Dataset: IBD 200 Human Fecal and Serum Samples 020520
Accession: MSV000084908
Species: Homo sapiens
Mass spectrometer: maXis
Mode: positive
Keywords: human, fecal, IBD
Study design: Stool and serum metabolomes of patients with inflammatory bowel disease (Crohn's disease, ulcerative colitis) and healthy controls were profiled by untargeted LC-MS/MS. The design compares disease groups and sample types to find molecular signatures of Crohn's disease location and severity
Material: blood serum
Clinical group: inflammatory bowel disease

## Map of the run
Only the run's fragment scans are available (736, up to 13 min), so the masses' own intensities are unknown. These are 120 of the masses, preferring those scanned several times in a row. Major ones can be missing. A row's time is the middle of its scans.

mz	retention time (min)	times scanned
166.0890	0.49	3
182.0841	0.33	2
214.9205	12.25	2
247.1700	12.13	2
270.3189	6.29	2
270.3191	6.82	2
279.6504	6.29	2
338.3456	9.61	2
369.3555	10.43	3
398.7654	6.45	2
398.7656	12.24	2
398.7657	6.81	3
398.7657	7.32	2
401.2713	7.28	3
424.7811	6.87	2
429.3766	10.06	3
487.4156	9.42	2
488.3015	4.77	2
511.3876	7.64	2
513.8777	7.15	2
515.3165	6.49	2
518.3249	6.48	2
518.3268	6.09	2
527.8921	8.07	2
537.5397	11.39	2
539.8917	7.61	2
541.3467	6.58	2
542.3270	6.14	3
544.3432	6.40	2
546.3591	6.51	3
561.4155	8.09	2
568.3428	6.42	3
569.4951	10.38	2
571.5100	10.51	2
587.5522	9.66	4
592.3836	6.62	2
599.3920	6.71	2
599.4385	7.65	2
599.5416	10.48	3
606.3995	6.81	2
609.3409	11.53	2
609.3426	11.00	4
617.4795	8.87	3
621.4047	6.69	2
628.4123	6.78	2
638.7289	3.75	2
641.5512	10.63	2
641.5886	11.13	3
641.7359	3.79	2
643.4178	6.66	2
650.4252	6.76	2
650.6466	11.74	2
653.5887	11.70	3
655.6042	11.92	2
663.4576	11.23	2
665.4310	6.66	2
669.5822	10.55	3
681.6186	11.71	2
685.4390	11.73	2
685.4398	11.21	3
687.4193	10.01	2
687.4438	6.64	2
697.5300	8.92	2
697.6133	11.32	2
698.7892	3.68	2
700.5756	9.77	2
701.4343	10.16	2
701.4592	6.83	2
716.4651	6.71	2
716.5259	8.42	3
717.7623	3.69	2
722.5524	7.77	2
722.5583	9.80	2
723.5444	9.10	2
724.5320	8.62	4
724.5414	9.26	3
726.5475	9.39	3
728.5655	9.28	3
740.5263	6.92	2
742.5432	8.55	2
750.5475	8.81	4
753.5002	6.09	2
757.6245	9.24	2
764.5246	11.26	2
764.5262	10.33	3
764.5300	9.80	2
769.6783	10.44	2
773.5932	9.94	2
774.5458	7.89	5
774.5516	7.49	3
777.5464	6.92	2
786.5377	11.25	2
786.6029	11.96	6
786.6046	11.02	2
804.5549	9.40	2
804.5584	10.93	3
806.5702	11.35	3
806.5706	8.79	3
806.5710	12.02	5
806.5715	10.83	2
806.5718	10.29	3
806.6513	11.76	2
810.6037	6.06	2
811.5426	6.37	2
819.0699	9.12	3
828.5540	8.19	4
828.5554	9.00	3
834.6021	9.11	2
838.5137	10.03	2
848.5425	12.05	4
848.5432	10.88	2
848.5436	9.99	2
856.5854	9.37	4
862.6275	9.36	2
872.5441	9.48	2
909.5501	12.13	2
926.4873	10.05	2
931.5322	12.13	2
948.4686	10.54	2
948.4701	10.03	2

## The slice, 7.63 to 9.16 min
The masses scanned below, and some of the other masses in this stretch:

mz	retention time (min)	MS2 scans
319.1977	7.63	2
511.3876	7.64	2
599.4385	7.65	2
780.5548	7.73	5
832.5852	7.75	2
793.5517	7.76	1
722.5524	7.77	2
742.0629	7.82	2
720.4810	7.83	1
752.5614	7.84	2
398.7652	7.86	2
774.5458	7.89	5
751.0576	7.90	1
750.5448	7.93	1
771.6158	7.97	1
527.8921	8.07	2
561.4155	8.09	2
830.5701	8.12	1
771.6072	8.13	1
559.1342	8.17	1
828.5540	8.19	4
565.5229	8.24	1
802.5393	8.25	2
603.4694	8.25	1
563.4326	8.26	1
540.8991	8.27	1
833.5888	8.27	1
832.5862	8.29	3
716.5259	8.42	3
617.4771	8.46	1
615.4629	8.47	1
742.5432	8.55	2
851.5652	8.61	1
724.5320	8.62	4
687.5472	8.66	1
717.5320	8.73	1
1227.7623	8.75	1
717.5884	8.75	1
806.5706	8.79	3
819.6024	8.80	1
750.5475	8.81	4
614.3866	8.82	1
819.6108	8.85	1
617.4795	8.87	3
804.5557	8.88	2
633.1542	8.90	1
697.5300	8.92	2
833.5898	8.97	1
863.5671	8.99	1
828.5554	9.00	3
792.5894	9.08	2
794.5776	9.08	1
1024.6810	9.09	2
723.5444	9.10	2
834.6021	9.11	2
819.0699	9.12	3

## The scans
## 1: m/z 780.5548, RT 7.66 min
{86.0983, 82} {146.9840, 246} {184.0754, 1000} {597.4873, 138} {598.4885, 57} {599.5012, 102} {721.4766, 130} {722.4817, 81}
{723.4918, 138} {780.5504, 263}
Ion formula probably C42H80NNaO8P+. Estimated probability 0.62. Likely class: Glycerophospholipids.
Peaks:
- 146.9840: C4H4O4P+
- 184.0754: C12H10NO+
- 721.4766: C39H71NaO8P+
- 723.4918: C39H73NaO8P+
- 780.5504: precursor

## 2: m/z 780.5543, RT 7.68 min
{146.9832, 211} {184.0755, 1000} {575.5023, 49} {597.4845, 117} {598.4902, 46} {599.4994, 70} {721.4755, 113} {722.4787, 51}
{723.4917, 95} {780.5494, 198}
Ion formula probably C42H80NNaO8P+. Estimated probability 0.62. Likely class: Glycerophospholipids.
Peaks:
- 146.9832: C4H4O4P+
- 184.0755: C12H10NO+
- 721.4755: C39H71NaO8P+
- 723.4917: C39H73NaO8P+
- 780.5494: precursor

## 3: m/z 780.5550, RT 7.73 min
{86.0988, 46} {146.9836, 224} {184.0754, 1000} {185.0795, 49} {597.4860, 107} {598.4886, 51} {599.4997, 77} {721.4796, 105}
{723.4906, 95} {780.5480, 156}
Ion formula probably C42H80NNaO8P+. Estimated probability 0.62. Likely class: Glycerophospholipids.
Peaks:
- 146.9836: C4H4O4P+
- 184.0754: C12H10NO+
- 721.4796: C39H71NaO8P+
- 723.4906: C39H73NaO8P+

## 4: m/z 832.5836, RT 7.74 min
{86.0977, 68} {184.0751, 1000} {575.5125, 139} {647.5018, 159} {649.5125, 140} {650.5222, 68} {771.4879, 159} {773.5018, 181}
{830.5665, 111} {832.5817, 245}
Ion formula probably C46H84NNaO8P+. This scan alone may not settle the call. Estimated probability 0.57.
Peaks:
- 184.0751: C12H10NO+
- 650.5222: C37H74NNaO4P+
- 832.5817: precursor

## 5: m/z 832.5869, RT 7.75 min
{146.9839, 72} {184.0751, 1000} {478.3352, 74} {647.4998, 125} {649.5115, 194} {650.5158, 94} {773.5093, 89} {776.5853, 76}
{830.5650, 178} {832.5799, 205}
C48H83NO8P+; most likely C48H82NO8P as [M+H]+. No structure assigned. Estimated probability 0.83. Likely class: Glycerophospholipids. This scan alone may not settle the call.
Peaks:
- 146.9839: C4H4O4P+
- 184.0751: C12H10NO+
- 773.5093: C45H74O8P+
- 832.5799: precursor

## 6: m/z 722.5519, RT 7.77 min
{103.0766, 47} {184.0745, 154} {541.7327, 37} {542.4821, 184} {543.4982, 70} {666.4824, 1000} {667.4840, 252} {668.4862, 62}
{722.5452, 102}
Precursor loses C4H8 to 666.4824, C6H12O6 to 542.4821.

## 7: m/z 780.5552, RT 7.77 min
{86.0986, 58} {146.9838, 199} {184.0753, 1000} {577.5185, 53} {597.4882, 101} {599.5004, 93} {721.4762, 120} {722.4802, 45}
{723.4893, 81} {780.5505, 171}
Ion formula probably C42H80NNaO8P+. Estimated probability 0.62. Likely class: Glycerophospholipids.
Peaks:
- 146.9838: C4H4O4P+
- 184.0753: C12H10NO+
- 721.4762: C39H71NaO8P+
- 723.4893: C39H73NaO8P+
- 780.5505: precursor

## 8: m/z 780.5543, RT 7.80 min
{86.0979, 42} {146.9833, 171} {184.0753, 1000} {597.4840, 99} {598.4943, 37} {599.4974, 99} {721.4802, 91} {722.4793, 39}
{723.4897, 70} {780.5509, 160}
Ion formula probably C42H80NNaO8P+. Estimated probability 0.62. Likely class: Glycerophospholipids.
Peaks:
- 146.9833: C4H4O4P+
- 184.0753: C12H10NO+
- 721.4802: C39H71NaO8P+
- 723.4897: C39H73NaO8P+
- 780.5509: precursor

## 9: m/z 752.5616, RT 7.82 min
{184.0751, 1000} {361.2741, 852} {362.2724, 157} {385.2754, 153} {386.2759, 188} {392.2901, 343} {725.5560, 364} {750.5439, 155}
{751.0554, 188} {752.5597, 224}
Ion formula probably C43H79NO7P+. Estimated probability 0.59. Likely class: Glycerophospholipids.
Peaks:
- 184.0751: C12H10NO+
- 361.2741: C23H37O3+
- 392.2901: C20H43NO4P+
- 752.5597: precursor

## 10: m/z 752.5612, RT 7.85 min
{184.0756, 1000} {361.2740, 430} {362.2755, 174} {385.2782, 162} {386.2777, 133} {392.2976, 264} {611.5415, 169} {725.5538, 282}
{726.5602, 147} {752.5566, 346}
Ion formula probably C43H79NO7P+. Estimated probability 0.84. Likely class: Glycerophospholipids.
Peaks:
- 184.0756: C12H10NO+
- 361.2740: C23H37O3+
- 385.2782: C28H35N+•
- 611.5415: C41H71O3+
- 752.5566: precursor

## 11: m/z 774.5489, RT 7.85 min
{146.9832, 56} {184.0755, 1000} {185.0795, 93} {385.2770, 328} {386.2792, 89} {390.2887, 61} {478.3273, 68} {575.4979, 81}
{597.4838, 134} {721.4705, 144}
Ion formula probably C43H78NNaO7P+. Another ion of the same compound would help confirm this. Estimated probability 0.82.
Peaks:
- 146.9832: C4H4O4P+
- 184.0755: C12H10NO+

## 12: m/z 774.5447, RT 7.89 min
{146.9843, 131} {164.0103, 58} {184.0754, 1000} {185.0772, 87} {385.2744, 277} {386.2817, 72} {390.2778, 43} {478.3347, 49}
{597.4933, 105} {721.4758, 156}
Ion formula probably C43H78NNaO7P+. Estimated probability 0.81. Likely class: Glycerophospholipids. Another ion of the same compound would help confirm this.
Peaks:
- 146.9843: C4H4O4P+
- 184.0754: C12H10NO+
- 385.2744: C25H37O3+

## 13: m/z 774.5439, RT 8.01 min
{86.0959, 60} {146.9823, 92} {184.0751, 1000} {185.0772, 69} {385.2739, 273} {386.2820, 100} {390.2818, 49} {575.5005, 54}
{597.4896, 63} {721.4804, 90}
Ion formula probably C45H77NO7P+.
Peaks:
- 86.0959: C5H12N+
- 184.0751: C12H10NO+
- 385.2739: C25H37O3+
- 575.5005: C37H67O4+

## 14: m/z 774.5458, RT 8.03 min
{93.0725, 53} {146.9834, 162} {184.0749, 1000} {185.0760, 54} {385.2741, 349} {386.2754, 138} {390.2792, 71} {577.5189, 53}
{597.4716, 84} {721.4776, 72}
Ion formula probably C45H77NO7P+. Estimated probability 0.82. Likely class: Glycerophospholipids. This scan alone may not settle the call.
Peaks:
- 146.9834: C4H4O4P+
- 184.0749: C12H10NO+
- 385.2741: C25H37O3+
- 390.2792: C27H36NO+
- 577.5189: C37H69O4+

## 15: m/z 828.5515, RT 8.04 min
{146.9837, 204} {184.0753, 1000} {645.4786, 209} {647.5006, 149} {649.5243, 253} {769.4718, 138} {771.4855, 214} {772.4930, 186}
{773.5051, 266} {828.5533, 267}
Ion formula probably C46H80NNaO8P+. Estimated probability 0.54. Likely class: Glycerophospholipids.
Peaks:
- 146.9837: C4H4O4P+
- 184.0753: C12H10NO+
- 772.4930: C42H72NNaO8P+
- 773.5051: C43H75NaO8P+
- 828.5533: precursor

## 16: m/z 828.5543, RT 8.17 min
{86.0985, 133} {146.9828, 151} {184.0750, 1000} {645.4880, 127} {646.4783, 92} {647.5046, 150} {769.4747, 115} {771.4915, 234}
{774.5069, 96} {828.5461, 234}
Ion formula probably C46H80NNaO8P+. Estimated probability 0.79.
Peaks:
- 184.0750: C12H10NO+
- 769.4747: C43H71NaO8P+
- 771.4915: C43H73NaO8P+
- 828.5461: precursor

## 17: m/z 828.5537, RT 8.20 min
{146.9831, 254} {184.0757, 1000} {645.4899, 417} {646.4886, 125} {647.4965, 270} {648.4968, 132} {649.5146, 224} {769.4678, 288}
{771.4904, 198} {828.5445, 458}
Ion formula probably C46H80NNaO8P+. Estimated probability 0.86. Likely class: Glycerophospholipids. This scan alone may not settle the call.
Peaks:
- 146.9831: C4H4O4P+
- 184.0757: C12H10NO+
- 645.4899: C43H65O4+
- 771.4904: C43H73NaO8P+
- 828.5445: precursor

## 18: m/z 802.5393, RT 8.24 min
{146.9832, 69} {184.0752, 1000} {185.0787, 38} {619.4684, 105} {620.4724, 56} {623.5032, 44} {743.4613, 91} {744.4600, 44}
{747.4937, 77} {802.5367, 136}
Likely the lipid PC 38:8 (C46H76NO8P, [M+H]+). Estimated probability 0.89.
Peaks:
- 146.9832: C4H4O4P+
- 184.0752: C12H10NO+
- 743.4613: C43H68O8P+
- 744.4600: C42H67NO8P+
- 747.4937: C43H72O8P+
- 802.5367: precursor

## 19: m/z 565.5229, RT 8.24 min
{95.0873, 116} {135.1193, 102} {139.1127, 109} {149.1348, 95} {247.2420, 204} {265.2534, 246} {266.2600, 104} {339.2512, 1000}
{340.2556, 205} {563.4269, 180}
Ion formula probably C36H69O4+. Estimated probability 0.67.
Peaks:
- 139.1127: C9H15O+
- 247.2420: C18H31+
- 265.2534: C18H33O+
- 339.2512: C20H35O4+

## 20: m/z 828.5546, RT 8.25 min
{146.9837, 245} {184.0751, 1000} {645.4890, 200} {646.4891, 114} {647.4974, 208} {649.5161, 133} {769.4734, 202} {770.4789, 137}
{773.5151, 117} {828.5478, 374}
Ion formula probably C46H80NNaO8P+. Estimated probability 0.89.
Peaks:
- 146.9837: C4H4O4P+
- 184.0751: C12H10NO+
- 769.4734: C43H71NaO8P+
- 773.5151: C45H74O8P+
- 828.5478: precursor

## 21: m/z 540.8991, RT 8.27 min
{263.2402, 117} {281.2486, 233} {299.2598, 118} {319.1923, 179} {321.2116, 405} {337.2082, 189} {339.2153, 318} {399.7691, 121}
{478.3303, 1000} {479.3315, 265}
No annotation.

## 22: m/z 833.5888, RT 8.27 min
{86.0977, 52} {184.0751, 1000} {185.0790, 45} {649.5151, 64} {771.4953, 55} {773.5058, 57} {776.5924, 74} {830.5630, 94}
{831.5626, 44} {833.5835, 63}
Likely the lipid PC 40:7 (C48H82NO8P, [M+H]+). What was isolated is the M+1 isotope of that ion. Estimated probability 0.74.

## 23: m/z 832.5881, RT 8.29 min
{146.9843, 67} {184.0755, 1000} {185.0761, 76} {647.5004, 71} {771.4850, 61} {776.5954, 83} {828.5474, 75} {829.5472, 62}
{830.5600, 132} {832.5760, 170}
C48H83NO8P+; most likely C48H82NO8P as [M+H]+. No structure assigned. Estimated probability 0.89. Likely class: Glycerophospholipids.
Peaks:
- 146.9843: C4H4O4P+
- 184.0755: C12H10NO+
- 776.5954: C46H83NO6P+
- 832.5760: precursor

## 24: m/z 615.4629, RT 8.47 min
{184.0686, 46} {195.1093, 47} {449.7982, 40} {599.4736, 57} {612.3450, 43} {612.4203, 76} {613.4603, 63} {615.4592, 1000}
Ion formula probably C36H64NaO6+. This scan alone may not settle the call.

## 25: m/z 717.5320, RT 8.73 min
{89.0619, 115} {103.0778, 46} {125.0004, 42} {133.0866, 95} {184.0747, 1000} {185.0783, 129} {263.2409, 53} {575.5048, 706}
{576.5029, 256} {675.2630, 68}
A weak lead: PE 34:2, C39H74NO8P, [M+H]+. What was isolated is the M+1 isotope of that ion. Estimated probability 0.60.

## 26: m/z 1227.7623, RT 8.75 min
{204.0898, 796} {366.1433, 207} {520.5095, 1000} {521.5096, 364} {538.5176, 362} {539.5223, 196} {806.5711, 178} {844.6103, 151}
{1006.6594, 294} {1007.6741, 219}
Composition C60H111N2O23+; not identified further. Estimated probability 0.95.
Peaks:
- 204.0898: C11H12N2O2+•
- 366.1433: C17H22N2O7+•
- 844.6103: C46H86NO12+
- 1007.6741: C49H99O20+

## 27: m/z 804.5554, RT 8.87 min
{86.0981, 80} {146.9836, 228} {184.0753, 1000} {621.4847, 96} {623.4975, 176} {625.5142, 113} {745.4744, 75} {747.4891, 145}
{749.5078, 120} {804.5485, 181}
Likely the lipid PC 38:7 (C46H78NO8P, [M+H]+). This scan alone may not settle the call. Estimated probability 0.88.
Peaks:
- 146.9836: C4H4O4P+
- 184.0753: C12H10NO+
- 749.5078: C43H74O8P+

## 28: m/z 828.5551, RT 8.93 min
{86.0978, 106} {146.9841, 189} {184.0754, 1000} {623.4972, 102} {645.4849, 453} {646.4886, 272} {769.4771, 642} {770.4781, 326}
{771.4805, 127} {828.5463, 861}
Ion formula probably C46H80NNaO8P+. Estimated probability 0.89. Likely class: Glycerophospholipids.
Peaks:
- 146.9841: C4H4O4P+
- 184.0754: C12H10NO+
- 769.4771: C43H71NaO8P+
- 828.5463: precursor

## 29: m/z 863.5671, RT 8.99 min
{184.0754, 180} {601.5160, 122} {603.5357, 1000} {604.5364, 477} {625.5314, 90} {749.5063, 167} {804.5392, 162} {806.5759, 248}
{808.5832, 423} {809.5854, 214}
C45H84O13P+; most likely C45H83O13P as [M+H]+. No structure assigned. Estimated probability 0.76. Likely class: Glycerophospholipids.
Peaks:
- 601.5160: C39H69O4+
- 603.5357: C39H71O4+
- 625.5314: C38H74O4P+

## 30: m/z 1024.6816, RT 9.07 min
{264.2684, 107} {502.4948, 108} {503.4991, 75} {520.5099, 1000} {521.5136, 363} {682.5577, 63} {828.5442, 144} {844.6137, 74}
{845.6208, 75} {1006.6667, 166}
Composition C52H98NO18+; not identified further. Some main peaks are unassigned, so the spectrum may be mixed.

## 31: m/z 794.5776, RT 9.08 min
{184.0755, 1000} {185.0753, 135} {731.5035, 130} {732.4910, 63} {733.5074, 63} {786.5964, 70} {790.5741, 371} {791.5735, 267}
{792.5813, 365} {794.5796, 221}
C45H81NO8P+; most likely C45H80NO8P as [M+H]+. No structure assigned.

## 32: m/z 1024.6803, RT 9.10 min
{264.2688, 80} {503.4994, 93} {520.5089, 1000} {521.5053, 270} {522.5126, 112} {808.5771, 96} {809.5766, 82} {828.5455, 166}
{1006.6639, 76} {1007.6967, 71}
Composition C52H98NO18+; not identified further. Some main peaks are unassigned, so the spectrum may be mixed.

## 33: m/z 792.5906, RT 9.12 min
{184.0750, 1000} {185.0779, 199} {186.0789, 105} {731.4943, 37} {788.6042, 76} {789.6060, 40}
C46H83NO7P+; most likely C46H82NO7P as [M+H]+. No structure assigned. Estimated probability 0.78. Likely class: Glycerophospholipids. This scan alone may not settle the call.
Peaks:
- 184.0750: C12H10NO+

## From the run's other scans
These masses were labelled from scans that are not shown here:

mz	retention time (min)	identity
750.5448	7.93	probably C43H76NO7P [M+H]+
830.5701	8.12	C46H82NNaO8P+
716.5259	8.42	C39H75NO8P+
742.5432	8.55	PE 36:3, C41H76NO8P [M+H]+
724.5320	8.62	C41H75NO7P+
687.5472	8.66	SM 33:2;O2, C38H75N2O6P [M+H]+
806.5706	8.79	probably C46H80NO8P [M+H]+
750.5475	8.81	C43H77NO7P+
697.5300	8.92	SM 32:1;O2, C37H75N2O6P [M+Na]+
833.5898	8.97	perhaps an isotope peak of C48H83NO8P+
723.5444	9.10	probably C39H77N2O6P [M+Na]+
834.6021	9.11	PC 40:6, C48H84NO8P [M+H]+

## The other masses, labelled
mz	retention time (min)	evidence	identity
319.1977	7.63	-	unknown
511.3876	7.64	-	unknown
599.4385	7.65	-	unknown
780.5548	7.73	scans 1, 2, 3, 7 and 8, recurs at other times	tentatively C42H80NNaO8P+ (perhaps background, or a peak's tail)
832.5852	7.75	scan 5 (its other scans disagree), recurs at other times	probably C48H82NO8P [M+H]+ (perhaps background, or a peak's tail)
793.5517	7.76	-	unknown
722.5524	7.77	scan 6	unknown
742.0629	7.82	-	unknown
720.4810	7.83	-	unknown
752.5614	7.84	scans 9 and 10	tentatively C43H79NO7P+
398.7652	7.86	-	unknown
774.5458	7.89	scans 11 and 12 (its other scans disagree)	tentatively C43H78NNaO7P+
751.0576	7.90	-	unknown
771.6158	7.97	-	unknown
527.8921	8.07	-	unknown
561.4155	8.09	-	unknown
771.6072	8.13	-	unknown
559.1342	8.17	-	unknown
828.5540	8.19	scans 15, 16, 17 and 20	tentatively C46H80NNaO8P+
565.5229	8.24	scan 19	tentatively C36H69O4+
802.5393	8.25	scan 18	likely PC 38:8, C46H76NO8P [M+H]+
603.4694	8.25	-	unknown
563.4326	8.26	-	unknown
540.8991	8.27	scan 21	unknown
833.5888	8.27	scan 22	perhaps an isotope peak of C48H83NO8P+
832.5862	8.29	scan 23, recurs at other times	probably C48H82NO8P [M+H]+ (perhaps background, or a peak's tail)
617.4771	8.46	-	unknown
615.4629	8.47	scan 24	tentatively C36H64NaO6+
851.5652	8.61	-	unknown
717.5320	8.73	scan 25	perhaps an isotope peak of C39H75NO8P+
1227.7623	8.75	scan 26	C60H111N2O23+
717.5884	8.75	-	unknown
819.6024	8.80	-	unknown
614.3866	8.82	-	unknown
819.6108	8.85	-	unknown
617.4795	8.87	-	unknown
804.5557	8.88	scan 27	likely PC 38:7, C46H78NO8P [M+H]+
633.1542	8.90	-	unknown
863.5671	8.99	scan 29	probably C45H83O13P [M+H]+
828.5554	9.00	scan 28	tentatively C46H80NNaO8P+
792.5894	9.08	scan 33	probably C46H82NO7P [M+H]+
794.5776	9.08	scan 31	probably C45H80NO8P [M+H]+
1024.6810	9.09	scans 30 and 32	probably C52H98NO18+ (the spectrum may be mixed)
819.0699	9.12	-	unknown